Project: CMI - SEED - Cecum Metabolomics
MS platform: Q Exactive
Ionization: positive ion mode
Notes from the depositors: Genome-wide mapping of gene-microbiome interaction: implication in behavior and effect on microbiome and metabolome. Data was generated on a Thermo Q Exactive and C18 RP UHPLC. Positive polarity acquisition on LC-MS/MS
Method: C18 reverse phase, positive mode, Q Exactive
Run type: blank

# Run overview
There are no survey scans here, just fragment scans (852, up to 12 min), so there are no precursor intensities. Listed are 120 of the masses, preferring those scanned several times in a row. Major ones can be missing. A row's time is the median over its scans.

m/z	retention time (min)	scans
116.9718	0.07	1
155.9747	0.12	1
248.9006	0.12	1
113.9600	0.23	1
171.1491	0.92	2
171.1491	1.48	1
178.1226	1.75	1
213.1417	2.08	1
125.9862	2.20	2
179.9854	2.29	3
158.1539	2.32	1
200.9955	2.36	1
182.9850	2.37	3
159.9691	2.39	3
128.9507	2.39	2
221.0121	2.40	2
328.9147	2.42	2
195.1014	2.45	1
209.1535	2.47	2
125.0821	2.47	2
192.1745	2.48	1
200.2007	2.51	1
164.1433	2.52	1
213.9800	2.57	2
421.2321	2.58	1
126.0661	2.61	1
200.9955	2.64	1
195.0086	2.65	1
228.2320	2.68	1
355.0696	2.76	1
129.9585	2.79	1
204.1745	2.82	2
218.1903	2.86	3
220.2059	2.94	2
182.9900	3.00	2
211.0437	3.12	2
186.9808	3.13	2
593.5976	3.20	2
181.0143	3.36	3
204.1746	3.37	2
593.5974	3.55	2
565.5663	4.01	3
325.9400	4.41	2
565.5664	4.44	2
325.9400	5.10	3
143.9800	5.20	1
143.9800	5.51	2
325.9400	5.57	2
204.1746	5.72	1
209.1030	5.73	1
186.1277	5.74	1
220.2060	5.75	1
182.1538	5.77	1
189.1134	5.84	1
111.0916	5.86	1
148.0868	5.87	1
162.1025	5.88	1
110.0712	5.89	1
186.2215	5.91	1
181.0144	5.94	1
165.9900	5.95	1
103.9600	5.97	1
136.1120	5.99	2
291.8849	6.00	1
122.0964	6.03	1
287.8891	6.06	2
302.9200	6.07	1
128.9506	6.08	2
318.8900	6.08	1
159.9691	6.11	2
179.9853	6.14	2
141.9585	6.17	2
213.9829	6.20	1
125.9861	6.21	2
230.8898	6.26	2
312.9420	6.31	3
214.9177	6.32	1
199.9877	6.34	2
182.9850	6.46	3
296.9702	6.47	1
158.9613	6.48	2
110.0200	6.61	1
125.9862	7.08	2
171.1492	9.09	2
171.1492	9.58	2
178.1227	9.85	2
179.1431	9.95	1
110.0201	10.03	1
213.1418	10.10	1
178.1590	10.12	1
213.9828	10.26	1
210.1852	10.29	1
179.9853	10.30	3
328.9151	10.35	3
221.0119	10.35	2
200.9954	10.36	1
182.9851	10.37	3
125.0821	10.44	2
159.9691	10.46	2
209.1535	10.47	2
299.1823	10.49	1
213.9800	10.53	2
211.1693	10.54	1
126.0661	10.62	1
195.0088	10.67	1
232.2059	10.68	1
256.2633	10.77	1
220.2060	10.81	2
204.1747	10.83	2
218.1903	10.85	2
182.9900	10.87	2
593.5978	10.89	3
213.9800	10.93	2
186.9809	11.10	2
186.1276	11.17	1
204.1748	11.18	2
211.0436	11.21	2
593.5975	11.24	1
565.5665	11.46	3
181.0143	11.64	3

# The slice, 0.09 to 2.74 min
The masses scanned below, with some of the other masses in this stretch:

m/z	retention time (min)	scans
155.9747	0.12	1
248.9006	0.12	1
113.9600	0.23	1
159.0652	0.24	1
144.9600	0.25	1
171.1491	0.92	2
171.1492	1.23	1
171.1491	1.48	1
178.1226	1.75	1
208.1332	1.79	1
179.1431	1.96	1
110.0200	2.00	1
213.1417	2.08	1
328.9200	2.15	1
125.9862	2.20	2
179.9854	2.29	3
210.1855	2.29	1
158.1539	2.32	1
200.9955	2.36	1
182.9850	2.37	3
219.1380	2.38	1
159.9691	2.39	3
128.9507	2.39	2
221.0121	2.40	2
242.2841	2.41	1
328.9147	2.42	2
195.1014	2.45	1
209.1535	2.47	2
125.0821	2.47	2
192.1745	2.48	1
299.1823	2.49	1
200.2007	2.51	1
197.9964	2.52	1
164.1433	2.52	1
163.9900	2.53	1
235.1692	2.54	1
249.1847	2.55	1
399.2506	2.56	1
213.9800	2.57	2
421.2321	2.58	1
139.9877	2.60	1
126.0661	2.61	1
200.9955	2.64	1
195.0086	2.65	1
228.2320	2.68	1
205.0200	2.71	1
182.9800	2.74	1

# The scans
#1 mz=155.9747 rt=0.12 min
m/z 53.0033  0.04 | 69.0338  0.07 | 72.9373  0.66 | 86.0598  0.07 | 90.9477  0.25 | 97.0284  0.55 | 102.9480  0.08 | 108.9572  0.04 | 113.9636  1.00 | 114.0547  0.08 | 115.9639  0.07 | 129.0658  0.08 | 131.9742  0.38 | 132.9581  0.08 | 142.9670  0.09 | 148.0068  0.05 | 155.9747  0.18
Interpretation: Reads as inorganic or metal-containing ion. Estimated probability 0.80.

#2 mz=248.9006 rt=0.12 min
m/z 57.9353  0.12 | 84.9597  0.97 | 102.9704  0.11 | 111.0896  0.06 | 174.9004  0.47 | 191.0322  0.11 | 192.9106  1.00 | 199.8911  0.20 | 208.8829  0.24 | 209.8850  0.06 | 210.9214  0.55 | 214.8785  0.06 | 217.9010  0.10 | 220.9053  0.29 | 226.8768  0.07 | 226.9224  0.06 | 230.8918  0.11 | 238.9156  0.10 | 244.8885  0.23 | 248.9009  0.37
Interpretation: Reads as inorganic or metal-containing ion. Estimated probability 0.80.

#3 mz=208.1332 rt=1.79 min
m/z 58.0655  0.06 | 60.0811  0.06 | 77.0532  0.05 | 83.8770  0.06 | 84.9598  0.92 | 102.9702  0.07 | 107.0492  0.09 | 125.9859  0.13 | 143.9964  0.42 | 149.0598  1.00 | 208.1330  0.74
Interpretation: The ion is C12H18NO2+.

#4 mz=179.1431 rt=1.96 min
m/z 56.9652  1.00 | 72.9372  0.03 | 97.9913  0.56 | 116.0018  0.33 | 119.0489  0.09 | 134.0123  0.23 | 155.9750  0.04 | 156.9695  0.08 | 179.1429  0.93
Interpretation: Tentative composition C12H19O+. A better scan would help confirm this. Some main peaks are unassigned, so the spectrum may be mixed.

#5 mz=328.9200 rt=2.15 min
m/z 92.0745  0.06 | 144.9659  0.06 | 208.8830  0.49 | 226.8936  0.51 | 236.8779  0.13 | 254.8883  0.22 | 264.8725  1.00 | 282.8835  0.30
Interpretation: Reads as inorganic or metal-containing ion. Estimated probability 0.80.

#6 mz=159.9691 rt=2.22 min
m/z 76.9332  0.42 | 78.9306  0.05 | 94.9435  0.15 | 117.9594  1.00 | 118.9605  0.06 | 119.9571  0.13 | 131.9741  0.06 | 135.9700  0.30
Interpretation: Reads as inorganic or metal-containing ion. Estimated probability 0.80.

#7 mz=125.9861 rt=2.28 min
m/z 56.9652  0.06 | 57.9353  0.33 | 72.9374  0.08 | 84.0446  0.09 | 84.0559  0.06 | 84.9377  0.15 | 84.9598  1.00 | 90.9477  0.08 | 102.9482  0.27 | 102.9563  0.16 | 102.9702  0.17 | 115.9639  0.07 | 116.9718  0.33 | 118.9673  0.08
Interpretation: Reads as inorganic or metal-containing ion. Estimated probability 0.80.

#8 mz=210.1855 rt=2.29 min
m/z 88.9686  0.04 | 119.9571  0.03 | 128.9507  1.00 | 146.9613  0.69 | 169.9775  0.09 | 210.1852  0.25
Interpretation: Reads as inorganic or metal-containing ion. Estimated probability 0.80.

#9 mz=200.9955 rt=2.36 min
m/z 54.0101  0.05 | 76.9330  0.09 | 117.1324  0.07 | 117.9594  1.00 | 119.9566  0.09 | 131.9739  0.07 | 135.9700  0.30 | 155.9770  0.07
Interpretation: Reads as inorganic or metal-containing ion. Estimated probability 0.80.

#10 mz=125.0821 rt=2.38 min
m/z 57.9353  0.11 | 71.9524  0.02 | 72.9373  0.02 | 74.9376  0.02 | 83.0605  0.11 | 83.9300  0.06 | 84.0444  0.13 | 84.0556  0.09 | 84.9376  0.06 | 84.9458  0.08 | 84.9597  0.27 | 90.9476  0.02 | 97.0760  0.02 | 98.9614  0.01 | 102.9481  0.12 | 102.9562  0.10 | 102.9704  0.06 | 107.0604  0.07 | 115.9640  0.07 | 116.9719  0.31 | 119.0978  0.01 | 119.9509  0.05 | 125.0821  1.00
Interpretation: Tentative composition C5H9N4+.

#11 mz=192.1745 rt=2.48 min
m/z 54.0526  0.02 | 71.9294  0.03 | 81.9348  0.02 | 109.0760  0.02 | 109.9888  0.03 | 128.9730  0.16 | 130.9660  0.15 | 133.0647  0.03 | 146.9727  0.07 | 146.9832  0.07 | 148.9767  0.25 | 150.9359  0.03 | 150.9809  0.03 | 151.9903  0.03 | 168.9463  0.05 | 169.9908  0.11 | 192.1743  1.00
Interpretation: The ion is C13H22N+. A better scan would help confirm this.

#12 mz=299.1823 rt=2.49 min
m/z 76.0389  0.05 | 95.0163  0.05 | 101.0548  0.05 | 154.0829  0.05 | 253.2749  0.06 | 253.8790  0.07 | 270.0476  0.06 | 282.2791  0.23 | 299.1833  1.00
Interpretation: Tentative composition C14H28NaO5+. Another ion of the same compound would help confirm this.

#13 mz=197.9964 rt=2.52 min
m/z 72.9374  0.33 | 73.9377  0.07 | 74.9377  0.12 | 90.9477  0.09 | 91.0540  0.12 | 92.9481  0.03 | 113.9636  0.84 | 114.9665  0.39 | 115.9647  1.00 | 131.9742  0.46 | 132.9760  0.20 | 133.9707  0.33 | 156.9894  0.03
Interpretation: Reads as inorganic or metal-containing ion. Estimated probability 0.80.

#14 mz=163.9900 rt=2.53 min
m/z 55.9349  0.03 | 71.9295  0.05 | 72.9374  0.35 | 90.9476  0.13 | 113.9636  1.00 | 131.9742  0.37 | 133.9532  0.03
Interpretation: Reads as inorganic or metal-containing ion. Estimated probability 0.80.

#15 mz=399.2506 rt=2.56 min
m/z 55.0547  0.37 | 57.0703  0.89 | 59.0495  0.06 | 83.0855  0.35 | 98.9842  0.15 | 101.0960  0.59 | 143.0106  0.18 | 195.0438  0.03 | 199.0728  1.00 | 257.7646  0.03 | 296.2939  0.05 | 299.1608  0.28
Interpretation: Tentatively Tri(butoxyethyl)phosphate, CCCCOCCOP(=O)(OCCOCCCC)OCCOCCCC (C18H39O7P, [M+H]+). Estimated probability 0.62.
Assigned peaks: 55.0547 C4H7+; 57.0703 C4H9+; 59.0495 C3H7O+; 83.0855 C6H11+; 98.9842 H4O4P+; 101.0960 C6H13O+; 143.0106 C2H8O5P+; 199.0728 C6H16O5P+; 299.1608 C12H28O6P+
Structure candidates for C18H39O7P [M+H]+, most likely first: 0.62 Tri(butoxyethyl)phosphate, CCCCOCCOP(=O)(OCCOCCCC)OCCOCCCC; 0.38 something else

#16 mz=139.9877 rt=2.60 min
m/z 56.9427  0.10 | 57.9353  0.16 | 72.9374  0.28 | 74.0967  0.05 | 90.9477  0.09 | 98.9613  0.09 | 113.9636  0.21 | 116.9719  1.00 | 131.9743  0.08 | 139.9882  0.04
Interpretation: Reads as inorganic or metal-containing ion. Estimated probability 0.80.

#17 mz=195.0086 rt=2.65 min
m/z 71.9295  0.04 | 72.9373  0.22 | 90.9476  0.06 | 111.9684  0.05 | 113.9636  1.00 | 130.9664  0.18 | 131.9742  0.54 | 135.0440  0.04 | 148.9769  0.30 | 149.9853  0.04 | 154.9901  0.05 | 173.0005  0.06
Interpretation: Reads as inorganic or metal-containing ion. Estimated probability 0.80.

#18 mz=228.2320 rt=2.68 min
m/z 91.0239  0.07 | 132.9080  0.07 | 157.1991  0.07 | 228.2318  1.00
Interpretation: Tentative composition C14H30NO+.

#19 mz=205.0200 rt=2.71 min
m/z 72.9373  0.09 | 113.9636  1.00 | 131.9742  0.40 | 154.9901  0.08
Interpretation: Reads as inorganic or metal-containing ion. Estimated probability 0.80.

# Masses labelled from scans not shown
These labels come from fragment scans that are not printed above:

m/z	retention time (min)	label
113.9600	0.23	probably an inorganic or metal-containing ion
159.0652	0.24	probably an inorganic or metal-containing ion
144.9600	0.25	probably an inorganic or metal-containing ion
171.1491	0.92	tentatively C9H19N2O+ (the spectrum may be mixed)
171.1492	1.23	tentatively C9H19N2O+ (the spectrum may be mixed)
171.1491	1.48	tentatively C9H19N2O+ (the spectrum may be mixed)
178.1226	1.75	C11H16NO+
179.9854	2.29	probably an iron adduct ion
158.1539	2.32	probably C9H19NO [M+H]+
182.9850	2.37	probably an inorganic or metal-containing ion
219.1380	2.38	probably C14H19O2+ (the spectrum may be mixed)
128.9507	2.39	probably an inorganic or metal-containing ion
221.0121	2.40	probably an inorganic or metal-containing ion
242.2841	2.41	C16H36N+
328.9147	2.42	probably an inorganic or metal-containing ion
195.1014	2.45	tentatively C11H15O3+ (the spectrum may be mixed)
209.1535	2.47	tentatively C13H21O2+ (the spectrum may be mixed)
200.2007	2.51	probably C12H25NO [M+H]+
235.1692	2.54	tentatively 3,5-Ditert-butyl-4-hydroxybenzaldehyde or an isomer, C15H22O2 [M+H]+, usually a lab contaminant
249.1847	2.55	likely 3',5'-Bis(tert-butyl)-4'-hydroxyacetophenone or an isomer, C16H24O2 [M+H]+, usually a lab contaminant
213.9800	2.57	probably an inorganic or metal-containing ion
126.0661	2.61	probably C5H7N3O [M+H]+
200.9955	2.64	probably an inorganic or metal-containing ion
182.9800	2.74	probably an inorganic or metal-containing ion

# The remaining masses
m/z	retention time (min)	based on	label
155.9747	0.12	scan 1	probably an inorganic or metal-containing ion
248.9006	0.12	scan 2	probably an inorganic or metal-containing ion
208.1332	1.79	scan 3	probably C12H18NO2+
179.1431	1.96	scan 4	tentatively C12H19O+ (the spectrum may be mixed)
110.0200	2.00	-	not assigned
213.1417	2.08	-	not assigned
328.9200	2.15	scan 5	probably an inorganic or metal-containing ion
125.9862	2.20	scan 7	probably an inorganic or metal-containing ion
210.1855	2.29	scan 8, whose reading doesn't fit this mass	not assigned
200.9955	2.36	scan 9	probably an inorganic or metal-containing ion
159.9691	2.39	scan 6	probably an inorganic or metal-containing ion
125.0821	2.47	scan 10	tentatively C5H9N4+
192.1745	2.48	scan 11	probably C13H22N+
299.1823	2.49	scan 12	tentatively C14H28NaO5+
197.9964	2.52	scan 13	probably an inorganic or metal-containing ion
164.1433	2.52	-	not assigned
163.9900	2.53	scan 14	probably an inorganic or metal-containing ion
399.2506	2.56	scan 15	tentatively Tri(butoxyethyl)phosphate, C18H39O7P [M+H]+, usually a lab contaminant
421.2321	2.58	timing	probably [M+Na]+ of the molecule that gives 399.2506 (tentatively Tri(butoxyethyl)phosphate), usually a lab contaminant
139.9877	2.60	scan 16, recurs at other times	probably an inorganic or metal-containing ion (perhaps background, or a peak's tail)
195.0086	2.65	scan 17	probably an inorganic or metal-containing ion
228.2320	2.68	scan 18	tentatively C14H30NO+
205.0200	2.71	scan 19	probably an inorganic or metal-containing ion

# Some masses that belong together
- At 2.56 min, 2 masses probably come from one molecule, tentatively Tri(butoxyethyl)phosphate (C18H39O7P), usually a lab contaminant: 399.2506 [M+H]+ and 421.2321 [M+Na]+.